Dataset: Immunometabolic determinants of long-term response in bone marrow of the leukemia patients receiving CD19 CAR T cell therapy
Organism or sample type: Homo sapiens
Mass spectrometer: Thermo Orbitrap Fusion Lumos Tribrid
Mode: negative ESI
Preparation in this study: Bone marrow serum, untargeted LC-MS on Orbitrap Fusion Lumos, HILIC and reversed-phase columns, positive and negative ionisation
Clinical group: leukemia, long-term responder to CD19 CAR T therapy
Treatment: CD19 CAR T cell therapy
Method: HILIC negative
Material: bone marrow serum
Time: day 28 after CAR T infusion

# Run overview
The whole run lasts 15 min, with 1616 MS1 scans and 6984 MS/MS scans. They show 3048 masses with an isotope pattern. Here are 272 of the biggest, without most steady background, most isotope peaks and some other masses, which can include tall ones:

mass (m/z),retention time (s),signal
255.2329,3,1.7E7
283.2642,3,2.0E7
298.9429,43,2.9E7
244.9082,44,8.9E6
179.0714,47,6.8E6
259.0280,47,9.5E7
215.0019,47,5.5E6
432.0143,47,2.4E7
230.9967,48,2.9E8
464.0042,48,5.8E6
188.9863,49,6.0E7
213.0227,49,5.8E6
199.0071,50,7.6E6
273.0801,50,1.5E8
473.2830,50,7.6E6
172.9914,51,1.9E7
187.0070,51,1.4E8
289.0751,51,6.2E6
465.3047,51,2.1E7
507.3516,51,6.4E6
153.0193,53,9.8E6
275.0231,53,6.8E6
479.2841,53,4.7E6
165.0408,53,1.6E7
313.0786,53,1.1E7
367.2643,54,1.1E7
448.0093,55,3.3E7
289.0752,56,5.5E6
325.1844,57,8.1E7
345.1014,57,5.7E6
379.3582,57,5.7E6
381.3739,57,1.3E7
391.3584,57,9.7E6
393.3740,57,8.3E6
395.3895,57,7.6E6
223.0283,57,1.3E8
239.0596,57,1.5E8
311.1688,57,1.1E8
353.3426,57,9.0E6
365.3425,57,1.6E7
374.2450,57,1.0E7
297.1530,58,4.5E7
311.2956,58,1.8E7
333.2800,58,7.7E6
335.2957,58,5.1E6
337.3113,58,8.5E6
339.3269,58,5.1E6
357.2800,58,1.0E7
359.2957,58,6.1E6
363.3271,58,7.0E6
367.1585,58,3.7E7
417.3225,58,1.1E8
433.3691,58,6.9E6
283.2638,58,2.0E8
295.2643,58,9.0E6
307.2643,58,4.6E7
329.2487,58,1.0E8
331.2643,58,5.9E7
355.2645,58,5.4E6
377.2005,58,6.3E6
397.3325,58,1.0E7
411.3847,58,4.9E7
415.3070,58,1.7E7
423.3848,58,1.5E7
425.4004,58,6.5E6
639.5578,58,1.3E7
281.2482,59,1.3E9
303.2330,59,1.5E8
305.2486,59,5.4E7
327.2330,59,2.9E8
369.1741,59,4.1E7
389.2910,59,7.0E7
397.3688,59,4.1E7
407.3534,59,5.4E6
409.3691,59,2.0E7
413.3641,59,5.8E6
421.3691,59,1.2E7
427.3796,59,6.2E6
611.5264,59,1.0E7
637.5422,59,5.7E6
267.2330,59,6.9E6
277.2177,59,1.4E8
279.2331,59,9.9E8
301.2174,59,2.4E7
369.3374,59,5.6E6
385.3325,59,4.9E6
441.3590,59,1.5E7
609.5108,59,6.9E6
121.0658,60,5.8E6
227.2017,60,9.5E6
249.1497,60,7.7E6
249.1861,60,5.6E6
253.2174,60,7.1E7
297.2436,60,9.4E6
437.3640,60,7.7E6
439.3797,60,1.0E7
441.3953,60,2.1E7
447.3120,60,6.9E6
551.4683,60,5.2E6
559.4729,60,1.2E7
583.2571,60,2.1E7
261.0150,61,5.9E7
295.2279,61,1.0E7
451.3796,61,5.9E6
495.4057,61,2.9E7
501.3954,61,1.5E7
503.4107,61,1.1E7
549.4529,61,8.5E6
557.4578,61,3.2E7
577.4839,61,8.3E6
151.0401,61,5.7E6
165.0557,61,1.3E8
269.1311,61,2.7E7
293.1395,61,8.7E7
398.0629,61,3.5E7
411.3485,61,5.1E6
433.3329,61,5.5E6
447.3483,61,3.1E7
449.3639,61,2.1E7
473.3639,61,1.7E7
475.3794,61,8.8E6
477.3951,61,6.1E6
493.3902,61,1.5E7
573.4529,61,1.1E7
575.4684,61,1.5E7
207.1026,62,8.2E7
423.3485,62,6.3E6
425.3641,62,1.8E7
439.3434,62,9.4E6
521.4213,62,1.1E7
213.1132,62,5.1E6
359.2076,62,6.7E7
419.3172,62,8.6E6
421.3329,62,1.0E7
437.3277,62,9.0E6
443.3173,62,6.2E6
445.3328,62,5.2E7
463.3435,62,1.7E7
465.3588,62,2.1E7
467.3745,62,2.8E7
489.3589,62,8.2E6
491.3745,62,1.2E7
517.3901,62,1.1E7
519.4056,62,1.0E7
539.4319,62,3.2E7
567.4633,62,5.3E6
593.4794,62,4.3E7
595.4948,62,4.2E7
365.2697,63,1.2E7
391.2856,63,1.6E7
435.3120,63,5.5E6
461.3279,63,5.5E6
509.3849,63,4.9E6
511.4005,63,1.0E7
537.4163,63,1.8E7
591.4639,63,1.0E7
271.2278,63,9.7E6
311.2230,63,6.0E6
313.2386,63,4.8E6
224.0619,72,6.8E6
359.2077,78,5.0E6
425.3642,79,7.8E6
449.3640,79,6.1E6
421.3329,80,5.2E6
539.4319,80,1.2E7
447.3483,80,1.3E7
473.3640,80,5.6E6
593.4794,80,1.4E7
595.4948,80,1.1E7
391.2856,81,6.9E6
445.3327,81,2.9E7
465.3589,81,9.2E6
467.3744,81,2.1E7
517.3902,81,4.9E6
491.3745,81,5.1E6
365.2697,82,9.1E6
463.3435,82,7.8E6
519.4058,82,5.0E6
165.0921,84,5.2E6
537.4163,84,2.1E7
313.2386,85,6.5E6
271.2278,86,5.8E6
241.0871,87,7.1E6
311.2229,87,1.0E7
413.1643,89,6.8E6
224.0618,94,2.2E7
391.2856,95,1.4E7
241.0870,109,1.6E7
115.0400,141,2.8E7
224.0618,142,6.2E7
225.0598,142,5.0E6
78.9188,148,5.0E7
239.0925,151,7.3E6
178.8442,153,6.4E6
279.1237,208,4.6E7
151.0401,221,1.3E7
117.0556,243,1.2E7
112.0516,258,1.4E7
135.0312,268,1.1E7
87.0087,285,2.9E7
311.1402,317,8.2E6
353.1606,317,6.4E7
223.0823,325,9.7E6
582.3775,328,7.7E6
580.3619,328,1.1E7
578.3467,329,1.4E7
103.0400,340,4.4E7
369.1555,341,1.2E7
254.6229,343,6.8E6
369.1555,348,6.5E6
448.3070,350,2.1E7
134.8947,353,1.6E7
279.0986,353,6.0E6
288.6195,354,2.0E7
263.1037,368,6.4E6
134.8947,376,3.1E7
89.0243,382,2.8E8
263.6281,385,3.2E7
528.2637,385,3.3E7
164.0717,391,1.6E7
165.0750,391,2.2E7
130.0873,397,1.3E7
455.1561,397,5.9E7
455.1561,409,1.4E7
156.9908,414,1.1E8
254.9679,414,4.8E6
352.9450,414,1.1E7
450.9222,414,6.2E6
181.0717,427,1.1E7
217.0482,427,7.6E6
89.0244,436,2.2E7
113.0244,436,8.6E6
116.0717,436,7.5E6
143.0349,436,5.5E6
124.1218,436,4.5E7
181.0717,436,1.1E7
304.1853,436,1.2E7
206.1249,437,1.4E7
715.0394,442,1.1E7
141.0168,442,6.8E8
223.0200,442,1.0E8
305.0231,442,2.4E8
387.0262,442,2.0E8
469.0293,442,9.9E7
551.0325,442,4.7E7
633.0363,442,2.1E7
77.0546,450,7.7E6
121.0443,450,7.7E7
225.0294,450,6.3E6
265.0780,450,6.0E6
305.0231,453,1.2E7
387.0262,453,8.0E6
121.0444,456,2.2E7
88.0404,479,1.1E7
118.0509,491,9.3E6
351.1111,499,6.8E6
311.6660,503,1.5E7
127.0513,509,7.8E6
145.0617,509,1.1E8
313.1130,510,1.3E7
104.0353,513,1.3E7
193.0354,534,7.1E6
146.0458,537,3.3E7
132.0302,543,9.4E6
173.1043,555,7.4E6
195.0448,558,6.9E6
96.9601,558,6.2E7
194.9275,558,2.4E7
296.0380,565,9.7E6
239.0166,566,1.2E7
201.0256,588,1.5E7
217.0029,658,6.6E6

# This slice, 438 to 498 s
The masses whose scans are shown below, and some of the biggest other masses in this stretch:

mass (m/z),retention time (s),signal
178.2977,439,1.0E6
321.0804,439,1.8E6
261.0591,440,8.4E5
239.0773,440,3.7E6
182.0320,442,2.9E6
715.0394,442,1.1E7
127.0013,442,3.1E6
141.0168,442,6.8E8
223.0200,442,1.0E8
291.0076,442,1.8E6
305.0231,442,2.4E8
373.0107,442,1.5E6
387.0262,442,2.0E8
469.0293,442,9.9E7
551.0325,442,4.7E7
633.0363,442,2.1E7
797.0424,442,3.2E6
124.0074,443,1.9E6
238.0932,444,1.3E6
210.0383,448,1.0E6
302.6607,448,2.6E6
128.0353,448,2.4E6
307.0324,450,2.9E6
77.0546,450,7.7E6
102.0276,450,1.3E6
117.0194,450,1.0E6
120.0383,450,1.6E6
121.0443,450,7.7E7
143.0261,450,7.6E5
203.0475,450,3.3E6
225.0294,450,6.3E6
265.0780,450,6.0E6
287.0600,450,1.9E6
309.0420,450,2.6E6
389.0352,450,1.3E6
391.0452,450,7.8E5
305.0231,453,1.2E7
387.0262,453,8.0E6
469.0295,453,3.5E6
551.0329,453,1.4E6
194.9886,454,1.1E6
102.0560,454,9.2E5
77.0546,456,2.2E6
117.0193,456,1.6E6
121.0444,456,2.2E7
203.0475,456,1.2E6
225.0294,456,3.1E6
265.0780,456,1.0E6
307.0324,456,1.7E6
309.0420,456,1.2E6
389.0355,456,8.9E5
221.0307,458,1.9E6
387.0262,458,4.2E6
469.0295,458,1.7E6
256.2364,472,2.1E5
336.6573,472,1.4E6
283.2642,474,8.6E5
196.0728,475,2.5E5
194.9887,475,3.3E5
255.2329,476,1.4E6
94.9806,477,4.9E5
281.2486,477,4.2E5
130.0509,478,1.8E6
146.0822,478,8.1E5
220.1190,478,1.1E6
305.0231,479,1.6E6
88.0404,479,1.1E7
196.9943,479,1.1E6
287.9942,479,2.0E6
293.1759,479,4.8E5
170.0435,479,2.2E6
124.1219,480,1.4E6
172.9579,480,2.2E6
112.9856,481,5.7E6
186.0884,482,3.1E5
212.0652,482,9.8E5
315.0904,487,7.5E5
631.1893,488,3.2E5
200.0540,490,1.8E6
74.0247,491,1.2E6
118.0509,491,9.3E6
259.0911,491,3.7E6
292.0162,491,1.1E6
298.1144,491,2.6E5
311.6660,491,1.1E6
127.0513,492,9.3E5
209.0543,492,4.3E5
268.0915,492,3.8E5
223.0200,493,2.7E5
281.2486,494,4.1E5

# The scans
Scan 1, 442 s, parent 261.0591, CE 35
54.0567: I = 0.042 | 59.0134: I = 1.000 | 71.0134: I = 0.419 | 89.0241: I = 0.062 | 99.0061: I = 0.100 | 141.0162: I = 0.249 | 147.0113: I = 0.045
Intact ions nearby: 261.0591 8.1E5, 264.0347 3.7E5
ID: The ion is C8H14NaO8-. This ion alone may not settle the call. Confidence 0.96.
Assigned peaks:
59.0134 C2H3O2-
71.0134 C3H3O2-
89.0241 C3H5O3-
99.0061 C2H4NaO3-
141.0162 C4H6NaO4-

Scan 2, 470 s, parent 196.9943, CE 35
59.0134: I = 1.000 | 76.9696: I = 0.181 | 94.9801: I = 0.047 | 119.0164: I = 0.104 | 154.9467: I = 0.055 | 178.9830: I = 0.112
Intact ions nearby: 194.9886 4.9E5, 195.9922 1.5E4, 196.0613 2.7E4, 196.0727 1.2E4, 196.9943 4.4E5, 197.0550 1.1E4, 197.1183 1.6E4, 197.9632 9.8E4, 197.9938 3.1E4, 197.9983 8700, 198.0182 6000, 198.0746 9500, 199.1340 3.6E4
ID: Losses from the precursor: H2O to 178.9830. Candidate ion formulas, none certain: C5H9O4S2-, score 0.74. If right, neutral C5H10O4S2, [M-H]-. If C5H9O4S2-: assigned product ions: 178.9830 C5H7O3S2-, 154.9467 C2H3O4S2-, 119.0164 C4H7O2S-, 94.9801 CH3O3S-, 76.9696 CHO2S-, 59.0134 C2H3O2-. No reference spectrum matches.

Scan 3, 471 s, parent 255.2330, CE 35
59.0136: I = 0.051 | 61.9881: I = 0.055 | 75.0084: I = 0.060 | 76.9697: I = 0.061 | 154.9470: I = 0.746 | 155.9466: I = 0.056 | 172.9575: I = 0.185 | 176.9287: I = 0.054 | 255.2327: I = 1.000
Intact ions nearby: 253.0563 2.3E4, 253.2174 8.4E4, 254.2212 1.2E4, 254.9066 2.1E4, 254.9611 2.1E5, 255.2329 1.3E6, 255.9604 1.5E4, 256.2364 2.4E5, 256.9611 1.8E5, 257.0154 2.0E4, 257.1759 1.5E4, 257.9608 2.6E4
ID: The ion is C16H31O2-.

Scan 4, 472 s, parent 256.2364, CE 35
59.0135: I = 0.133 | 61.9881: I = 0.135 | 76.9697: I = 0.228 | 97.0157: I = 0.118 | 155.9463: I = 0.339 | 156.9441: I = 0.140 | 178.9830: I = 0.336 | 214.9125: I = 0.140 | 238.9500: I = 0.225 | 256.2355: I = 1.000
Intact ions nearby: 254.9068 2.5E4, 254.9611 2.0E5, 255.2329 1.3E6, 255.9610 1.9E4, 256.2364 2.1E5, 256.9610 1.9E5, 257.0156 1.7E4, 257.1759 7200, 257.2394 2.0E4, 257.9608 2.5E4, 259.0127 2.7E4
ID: The ion is C16H31O2-. What was isolated is the M+1 isotope of that ion. The spectrum may be mixed.

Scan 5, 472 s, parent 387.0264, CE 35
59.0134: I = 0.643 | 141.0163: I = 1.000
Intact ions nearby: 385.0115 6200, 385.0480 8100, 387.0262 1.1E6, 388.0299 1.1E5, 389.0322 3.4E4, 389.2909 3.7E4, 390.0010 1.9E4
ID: Reads as salt cluster ion (C10H15O10Na4-). Confidence 0.86.

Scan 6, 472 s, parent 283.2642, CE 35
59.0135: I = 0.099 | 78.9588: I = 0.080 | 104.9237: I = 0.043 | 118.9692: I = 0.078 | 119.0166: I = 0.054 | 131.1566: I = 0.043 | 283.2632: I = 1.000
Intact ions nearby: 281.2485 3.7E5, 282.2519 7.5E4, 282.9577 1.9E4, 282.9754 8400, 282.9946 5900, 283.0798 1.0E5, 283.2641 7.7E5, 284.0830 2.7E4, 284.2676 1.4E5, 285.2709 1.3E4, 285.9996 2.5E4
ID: Ion C18H35O2-, likely [M-H]- of C18H36O2; structure open.

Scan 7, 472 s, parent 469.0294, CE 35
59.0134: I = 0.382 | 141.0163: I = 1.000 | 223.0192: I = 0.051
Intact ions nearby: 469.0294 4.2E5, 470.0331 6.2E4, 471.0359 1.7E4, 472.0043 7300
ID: Reads as salt cluster ion (C12H18O12Na5-). Confidence 0.92.

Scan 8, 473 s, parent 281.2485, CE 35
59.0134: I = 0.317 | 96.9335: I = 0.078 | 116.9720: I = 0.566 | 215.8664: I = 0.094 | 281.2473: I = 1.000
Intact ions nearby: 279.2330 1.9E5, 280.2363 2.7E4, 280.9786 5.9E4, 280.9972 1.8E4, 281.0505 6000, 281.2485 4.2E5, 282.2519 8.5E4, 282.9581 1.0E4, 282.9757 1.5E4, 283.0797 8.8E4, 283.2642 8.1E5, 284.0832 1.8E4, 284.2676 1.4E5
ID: Tentative composition C18H33O2-. This scan alone may not settle the call.

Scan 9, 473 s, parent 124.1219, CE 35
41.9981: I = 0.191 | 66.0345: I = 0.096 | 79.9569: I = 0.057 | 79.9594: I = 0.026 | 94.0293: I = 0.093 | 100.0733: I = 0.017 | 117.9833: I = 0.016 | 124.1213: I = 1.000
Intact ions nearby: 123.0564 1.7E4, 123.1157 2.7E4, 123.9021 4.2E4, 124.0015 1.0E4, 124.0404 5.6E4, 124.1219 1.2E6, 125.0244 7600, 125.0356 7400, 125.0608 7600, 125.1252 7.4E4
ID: Formula: undetermined. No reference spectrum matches.

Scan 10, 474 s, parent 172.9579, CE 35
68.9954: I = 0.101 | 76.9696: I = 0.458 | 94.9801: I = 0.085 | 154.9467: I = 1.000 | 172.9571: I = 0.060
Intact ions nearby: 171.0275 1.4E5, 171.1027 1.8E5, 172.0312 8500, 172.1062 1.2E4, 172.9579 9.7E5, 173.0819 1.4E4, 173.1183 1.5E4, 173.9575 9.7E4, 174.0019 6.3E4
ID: Likely inorganic or metal-containing ion. Confidence 0.80.

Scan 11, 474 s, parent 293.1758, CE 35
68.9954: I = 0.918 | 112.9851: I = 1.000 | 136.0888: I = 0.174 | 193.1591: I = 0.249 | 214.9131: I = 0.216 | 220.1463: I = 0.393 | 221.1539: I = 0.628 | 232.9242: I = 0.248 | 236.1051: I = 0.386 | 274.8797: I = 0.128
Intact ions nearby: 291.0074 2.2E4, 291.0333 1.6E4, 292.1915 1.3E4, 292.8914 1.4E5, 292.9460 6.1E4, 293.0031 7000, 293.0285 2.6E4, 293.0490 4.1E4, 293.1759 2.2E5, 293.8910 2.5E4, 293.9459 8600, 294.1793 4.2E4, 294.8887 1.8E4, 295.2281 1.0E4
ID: Ion C17H25O4-, likely [M-H]- of C17H26O4; structure open. Much of the strong signal is not assigned to this ion. The spectrum may be mixed.

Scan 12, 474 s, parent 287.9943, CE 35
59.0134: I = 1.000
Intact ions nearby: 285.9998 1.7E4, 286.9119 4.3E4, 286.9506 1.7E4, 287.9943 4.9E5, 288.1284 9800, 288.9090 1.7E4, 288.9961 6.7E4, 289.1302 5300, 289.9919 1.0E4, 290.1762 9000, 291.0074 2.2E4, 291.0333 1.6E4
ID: Low-mass fragments fit 59.0134 C2H3O2-. Candidate ion formulas, none certain: C8H8N3O5P2-, score 0.46. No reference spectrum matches.

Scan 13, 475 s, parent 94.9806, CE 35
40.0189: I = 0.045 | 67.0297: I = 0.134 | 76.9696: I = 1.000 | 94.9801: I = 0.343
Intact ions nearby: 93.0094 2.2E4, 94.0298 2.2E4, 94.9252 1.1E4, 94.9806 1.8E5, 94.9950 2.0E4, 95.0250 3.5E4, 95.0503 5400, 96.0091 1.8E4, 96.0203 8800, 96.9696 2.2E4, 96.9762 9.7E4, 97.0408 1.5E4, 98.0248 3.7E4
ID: Likely inorganic or metal-containing ion. Confidence 0.80.

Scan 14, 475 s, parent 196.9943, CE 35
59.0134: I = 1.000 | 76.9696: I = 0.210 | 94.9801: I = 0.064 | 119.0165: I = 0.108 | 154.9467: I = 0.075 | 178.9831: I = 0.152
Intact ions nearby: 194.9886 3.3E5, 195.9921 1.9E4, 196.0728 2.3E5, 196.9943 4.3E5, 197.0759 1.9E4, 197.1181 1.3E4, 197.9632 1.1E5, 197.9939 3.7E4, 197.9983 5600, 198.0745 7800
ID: Losses from the precursor: H2O to 178.9831. Candidate ion formulas, none certain: C5H9O4S2-, score 0.72. If right, neutral C5H10O4S2, [M-H]-. If C5H9O4S2-: peaks explained: 178.9831 C5H7O3S2-, 154.9467 C2H3O4S2-, 119.0165 C4H7O2S-, 94.9801 CH3O3S-, 76.9696 CHO2S-, 59.0134 C2H3O2-. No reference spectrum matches.

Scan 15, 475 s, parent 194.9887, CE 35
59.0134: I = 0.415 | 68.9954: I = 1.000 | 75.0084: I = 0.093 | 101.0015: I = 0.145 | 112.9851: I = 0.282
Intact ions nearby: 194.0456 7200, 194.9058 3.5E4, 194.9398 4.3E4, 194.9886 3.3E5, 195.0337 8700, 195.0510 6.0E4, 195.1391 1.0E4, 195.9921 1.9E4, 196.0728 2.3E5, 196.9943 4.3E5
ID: Formula: undetermined. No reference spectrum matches.

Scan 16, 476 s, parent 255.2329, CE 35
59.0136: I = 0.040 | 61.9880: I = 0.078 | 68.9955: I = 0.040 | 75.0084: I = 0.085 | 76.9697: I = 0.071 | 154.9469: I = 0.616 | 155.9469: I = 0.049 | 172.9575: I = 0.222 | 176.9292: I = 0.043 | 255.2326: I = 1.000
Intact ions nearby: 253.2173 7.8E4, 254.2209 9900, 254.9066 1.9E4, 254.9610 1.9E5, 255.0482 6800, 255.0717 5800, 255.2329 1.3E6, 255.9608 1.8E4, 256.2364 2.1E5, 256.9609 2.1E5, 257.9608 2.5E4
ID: The ion is C16H31O2-.

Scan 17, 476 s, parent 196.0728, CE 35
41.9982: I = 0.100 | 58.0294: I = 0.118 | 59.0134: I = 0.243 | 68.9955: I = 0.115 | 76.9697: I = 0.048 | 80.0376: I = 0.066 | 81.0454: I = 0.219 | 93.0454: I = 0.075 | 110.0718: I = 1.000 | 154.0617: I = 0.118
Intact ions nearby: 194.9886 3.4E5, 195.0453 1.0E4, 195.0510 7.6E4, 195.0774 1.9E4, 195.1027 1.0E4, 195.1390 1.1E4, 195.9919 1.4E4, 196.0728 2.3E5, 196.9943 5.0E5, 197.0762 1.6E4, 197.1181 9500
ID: Level 2: N-Acetylhistidine | C8H11N3O3 | [M-H]- | n1c[nH]cc1CC(NC(C)=O)C(=O)O.
Assigned peaks:
41.9982 CNO- cyanate
58.0294 C2H4NO-
59.0134 C2H3O2- acetate or sugar cross-ring ion
81.0454 C4H5N2- (piece *Cc1c[nH]cn1)
93.0454 C5H5N2-
110.0718 C5H8N3- loss of C3H2O3
154.0617 C6H8N3O2- loss of C2H2O

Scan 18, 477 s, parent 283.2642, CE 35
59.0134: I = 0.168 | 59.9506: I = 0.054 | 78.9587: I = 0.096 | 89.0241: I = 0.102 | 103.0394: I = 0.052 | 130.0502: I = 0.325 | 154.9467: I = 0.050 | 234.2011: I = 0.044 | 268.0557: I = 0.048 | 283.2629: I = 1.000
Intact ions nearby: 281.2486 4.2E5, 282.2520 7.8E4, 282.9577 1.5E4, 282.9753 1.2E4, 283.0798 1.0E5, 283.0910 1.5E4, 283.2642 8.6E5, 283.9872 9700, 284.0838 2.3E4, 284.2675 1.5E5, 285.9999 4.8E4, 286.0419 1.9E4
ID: The ion is C18H35O2-.

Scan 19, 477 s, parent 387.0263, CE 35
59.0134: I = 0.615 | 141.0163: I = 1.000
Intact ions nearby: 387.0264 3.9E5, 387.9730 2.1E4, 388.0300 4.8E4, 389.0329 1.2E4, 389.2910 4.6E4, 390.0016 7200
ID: Reads as salt cluster ion (C10H15O10Na4-). Confidence 0.86.

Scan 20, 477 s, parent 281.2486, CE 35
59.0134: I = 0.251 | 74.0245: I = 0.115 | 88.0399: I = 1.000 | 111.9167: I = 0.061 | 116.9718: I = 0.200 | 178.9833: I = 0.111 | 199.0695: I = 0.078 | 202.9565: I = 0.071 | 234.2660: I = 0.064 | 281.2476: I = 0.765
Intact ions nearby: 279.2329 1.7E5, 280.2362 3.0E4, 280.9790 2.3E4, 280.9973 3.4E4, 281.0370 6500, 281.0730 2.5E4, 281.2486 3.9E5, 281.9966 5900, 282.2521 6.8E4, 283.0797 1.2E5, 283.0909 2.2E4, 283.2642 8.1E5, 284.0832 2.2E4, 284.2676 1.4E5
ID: Tentative composition C18H33O2-. This scan alone may not settle the call. Much of the strong signal is not assigned to this ion.

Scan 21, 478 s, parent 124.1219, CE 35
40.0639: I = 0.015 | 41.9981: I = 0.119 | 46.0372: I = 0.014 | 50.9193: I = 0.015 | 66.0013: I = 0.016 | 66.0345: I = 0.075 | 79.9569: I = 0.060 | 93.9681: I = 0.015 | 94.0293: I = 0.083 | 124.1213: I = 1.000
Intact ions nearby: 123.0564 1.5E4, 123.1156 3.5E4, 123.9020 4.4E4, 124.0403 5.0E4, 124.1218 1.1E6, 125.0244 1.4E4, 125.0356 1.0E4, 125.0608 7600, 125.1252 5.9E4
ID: Formula: undetermined. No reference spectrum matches.

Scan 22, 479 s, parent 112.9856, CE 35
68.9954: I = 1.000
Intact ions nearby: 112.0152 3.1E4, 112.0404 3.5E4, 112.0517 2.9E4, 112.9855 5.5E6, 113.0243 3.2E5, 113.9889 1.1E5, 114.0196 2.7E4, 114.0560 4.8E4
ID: [M-H]- of C2HF3O2; a weak lead is Trifluoroacetic acid, O=C(O)C(F)(F)F or something close to it. Confidence 0.52. Class: Carboxylic acids and derivatives.
Possible structures for C2HF3O2 [M-H]- (probability):
Trifluoroacetic acid, O=C(O)C(F)(F)F 0.49
other 0.51
Assigned peaks:
68.9954 CF3- loss of CO2

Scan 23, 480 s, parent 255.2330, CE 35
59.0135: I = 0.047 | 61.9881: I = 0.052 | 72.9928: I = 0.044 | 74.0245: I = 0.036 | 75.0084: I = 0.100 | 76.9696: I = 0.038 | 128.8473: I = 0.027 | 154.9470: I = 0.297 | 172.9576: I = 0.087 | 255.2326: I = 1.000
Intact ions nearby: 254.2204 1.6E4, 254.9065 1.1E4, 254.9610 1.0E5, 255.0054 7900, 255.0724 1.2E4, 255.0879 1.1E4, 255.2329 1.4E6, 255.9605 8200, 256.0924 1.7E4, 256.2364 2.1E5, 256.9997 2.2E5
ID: The ion is C16H31O2-.

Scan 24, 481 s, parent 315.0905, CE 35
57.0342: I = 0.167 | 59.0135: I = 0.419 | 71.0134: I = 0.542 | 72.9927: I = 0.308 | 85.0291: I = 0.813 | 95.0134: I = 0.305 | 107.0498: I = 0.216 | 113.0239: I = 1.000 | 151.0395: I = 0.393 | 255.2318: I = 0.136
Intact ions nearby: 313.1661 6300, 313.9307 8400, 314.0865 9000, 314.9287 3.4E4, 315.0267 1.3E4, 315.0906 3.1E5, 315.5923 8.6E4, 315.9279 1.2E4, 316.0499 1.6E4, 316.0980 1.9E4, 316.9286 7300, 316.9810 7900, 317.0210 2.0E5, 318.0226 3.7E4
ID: Candidate ion formulas, none certain: C14H19O6S-, score 0.71. If C14H19O6S-: assigned ions: 151.0395 C8H7O3-, 113.0239 C5H5O3-, 107.0498 C7H7O-, 95.0134 C5H3O2-, 85.0291 C4H5O2-, 72.9927 C2HO3-, 71.0134 C3H3O2-, 59.0135 C2H3O2-, 57.0342 C3H5O-. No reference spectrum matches.

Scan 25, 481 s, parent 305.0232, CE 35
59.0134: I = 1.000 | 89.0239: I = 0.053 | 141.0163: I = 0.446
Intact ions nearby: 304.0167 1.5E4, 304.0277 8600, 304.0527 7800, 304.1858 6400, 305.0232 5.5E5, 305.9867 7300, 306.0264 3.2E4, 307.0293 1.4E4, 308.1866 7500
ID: Reads as salt cluster ion (C8H12O8Na3-). Confidence 0.96.

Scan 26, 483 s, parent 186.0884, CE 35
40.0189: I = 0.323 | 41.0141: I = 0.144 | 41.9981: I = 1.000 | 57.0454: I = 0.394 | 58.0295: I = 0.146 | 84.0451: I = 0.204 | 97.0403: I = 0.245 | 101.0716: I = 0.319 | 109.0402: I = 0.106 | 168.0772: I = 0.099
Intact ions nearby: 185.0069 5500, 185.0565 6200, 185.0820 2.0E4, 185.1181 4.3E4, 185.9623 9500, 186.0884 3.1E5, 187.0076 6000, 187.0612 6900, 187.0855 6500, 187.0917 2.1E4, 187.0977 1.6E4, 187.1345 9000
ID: Ion C7H12N3O3-, likely [M-H]- of C7H13N3O3; structure open. Confidence 0.99. Class: Carboxylic acids and derivatives.
Possible structures for C7H13N3O3 [M-H]- (probability):
5-amino-2-(1-aminoethylideneamino)-5-oxopentanoic acid, CC(N)=NC(CCC(N)=O)C(=O)O 0.08
CC(=N)NC(=O)CCC(N)C(=O)O (in silico) 0.06
CC(N)=NCC(=O)NC(C)C(=O)O (in silico) 0.03
other 0.83
Assigned peaks:
40.0189 C2H2N-
41.9981 CNO-
57.0454 C2H5N2-
58.0295 C2H4NO-
84.0451 C4H6NO-
97.0403 C4H5N2O- loss of C3H7NO2
101.0716 C4H9N2O- loss of C3H3NO2
109.0402 C5H5N2O- loss of C2H7NO2
168.0772 C7H10N3O2- loss of H2O

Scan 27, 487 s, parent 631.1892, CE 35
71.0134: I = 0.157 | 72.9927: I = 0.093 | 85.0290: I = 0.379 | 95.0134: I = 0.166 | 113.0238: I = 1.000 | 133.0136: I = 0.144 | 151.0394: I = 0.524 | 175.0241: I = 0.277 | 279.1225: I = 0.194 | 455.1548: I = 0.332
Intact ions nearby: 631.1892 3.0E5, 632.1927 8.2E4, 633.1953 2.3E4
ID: The ion is C27H35O17-. Confidence 0.96.
Assigned peaks:
71.0134 C3H3O2-
72.9927 C2HO3-
85.0290 C4H5O2-
95.0134 C5H3O2-
113.0238 C5H5O3-
133.0136 C4H5O5-
151.0394 C8H7O3-
175.0241 C6H7O6-
279.1225 C15H19O5-
455.1548 C21H27O11-

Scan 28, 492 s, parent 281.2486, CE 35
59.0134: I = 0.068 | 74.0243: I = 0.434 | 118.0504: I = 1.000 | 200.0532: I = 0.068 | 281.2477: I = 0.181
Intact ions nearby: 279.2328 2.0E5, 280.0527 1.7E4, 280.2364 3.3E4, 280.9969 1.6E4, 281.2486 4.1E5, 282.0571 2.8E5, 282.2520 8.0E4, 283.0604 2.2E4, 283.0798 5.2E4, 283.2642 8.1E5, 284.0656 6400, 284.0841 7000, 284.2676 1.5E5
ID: Tentative composition C18H33O2-. Much of the strong signal is not assigned to this ion.

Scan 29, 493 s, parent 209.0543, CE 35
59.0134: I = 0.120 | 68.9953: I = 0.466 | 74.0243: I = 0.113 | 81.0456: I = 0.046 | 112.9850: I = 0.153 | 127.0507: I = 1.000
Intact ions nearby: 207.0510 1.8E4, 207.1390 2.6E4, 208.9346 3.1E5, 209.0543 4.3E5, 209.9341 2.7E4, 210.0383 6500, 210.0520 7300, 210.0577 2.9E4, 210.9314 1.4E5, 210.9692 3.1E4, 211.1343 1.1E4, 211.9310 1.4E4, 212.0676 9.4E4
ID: Low-mass fragments fit 127.0507 C5H7N2O2-, 74.0243 C2H4NO2-, 59.0134 C2H3O2-. Formula: undetermined. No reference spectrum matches.

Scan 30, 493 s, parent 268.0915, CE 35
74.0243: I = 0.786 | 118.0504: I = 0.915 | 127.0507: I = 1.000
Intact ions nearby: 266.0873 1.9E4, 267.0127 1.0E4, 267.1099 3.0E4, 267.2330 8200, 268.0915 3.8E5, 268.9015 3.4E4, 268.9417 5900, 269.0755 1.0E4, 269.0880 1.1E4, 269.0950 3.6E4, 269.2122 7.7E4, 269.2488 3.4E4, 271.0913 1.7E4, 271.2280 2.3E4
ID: Low-mass fragments fit 127.0507 C5H7N2O2-, 118.0504 C4H8NO3-, 74.0243 C2H4NO2-. Possible markers: 74.0243 (glycinate). Formula: undetermined. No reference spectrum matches.

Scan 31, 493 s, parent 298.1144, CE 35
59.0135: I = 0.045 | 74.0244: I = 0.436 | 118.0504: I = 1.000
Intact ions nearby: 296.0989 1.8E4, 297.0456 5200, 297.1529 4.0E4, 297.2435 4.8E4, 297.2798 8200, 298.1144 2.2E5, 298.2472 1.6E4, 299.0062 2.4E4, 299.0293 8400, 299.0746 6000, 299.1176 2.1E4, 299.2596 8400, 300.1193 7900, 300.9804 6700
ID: The ion is C10H20NO9-. Confidence 0.99.
Assigned peaks:
59.0135 C2H3O2-
74.0244 C2H4NO2-
118.0504 C4H8NO3-

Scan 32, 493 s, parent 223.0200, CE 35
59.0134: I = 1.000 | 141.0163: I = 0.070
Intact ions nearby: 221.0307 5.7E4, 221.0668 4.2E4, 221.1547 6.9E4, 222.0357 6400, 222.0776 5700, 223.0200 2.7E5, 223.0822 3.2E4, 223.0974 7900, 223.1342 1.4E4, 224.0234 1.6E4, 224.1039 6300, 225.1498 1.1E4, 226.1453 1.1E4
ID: Reads as salt cluster ion (C6H9O6Na2-). Confidence 0.97.

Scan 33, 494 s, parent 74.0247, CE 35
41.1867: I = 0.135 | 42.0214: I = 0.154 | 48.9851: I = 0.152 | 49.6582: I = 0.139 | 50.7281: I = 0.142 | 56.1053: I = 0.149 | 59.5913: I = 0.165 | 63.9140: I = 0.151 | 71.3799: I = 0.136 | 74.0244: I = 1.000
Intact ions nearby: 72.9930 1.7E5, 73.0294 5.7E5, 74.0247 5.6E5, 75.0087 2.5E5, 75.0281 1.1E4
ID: Tentative composition C2H4NO2-.

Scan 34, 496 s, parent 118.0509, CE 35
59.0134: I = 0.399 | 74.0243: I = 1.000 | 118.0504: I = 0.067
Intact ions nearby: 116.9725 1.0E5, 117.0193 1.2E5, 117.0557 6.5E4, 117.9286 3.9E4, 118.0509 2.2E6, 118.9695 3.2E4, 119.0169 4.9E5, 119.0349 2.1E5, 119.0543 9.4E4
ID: [M-H]- of C4H9NO3; best candidate, uncertain: threonine, CC(O)C(N)C(=O)O. Confidence 0.70. Class: Carboxylic acids and derivatives.
Possible structures for C4H9NO3 [M-H]- (probability):
threonine, CC(O)C(N)C(=O)O 0.70
other 0.30
Assigned peaks:
59.0134 C2H3O2- loss of C2H5NO
74.0243 C2H4NO2- loss of C2H4O
118.0504 precursor

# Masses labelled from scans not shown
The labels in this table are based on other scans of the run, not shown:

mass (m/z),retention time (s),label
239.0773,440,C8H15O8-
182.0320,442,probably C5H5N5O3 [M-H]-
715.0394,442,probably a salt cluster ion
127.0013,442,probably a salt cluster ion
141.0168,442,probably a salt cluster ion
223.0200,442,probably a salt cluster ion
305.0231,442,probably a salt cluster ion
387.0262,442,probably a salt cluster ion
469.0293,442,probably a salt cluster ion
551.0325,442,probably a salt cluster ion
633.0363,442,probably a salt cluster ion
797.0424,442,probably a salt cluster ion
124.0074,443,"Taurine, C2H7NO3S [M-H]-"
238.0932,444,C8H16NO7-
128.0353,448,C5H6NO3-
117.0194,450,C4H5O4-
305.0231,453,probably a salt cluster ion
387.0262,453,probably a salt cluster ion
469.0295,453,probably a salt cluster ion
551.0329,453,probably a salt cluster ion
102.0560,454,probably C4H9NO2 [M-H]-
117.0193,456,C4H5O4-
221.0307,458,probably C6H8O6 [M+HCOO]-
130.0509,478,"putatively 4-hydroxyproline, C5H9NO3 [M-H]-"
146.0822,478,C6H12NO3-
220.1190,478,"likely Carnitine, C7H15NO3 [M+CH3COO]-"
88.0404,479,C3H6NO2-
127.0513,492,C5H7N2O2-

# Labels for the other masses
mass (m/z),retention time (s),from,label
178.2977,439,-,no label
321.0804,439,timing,probably [M-H+CH3COONa]- of the molecule that gives 239.0773 (C8H16O8)
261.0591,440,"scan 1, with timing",probably [M+Na-2H]- of the molecule that gives 239.0773 (C8H16O8)
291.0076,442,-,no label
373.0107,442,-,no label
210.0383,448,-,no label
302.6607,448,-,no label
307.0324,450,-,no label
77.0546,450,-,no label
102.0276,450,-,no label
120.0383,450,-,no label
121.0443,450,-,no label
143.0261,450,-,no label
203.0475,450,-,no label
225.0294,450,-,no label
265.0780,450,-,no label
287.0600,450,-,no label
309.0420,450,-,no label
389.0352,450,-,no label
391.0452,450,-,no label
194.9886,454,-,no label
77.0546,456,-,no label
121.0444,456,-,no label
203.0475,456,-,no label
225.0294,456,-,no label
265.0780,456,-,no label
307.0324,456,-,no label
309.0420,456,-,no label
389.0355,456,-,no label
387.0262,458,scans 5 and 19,probably a salt cluster ion
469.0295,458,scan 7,probably a salt cluster ion
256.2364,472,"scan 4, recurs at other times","perhaps an isotope peak of C16H31O2- (perhaps background, or a peak's tail)"
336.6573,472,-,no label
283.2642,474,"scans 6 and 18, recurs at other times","probably C18H36O2 [M-H]- (perhaps background, or a peak's tail)"
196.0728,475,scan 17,"putatively N-Acetylhistidine, C8H11N3O3 [M-H]-"
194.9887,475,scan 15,no label
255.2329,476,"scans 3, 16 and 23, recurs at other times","probably C16H31O2- (perhaps background, or a peak's tail)"
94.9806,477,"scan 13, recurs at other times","probably an inorganic or metal-containing ion (perhaps background, or a peak's tail)"
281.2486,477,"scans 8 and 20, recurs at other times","tentatively C18H33O2- (perhaps background, or a peak's tail)"
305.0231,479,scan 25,probably a salt cluster ion
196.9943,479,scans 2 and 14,no label
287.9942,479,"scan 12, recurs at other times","no label (perhaps background, or a peak's tail)"
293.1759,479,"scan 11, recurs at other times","probably C17H26O4 [M-H]- (the spectrum may be mixed) (perhaps background, or a peak's tail)"
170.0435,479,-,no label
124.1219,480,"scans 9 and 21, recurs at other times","no label (perhaps background, or a peak's tail)"
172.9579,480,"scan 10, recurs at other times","probably an inorganic or metal-containing ion (perhaps background, or a peak's tail)"
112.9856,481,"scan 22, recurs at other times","tentatively Trifluoroacetic acid or an isomer, C2HF3O2 [M-H]-, usually a lab contaminant (perhaps background, or a peak's tail)"
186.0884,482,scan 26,probably C7H13N3O3 [M-H]-
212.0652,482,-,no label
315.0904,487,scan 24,no label
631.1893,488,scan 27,C27H35O17-
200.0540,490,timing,probably [M-H+CH3COONa]- of the molecule that gives 118.0509 (tentatively threonine)
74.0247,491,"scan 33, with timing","C2H4NO2-, probably an in-source fragment of the molecule that gives 118.0509 (tentatively threonine)"
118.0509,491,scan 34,"tentatively threonine, C4H9NO3 [M-H]-"
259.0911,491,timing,probably [2M+Na-2H]- of the molecule that gives 118.0509 (tentatively threonine)
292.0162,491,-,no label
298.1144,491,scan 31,C10H20NO9-
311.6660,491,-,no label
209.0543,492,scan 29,no label
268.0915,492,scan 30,no label
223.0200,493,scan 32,probably a salt cluster ion
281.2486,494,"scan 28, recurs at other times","tentatively C18H33O2- (the spectrum may be mixed) (perhaps background, or a peak's tail)"

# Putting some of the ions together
- At 440 s, 3 masses probably come from one molecule, C8H16O8: 239.0773 [M-H]-, 261.0591 [M+Na-2H]- and 321.0804 [M-H+CH3COONa]-.
- At 491 s, 4 masses probably come from one molecule, tentatively threonine (C4H9NO3): 118.0509 [M-H]-, 200.0540 [M-H+CH3COONa]-, 259.0911 [2M+Na-2H]- and 74.0247 fragment.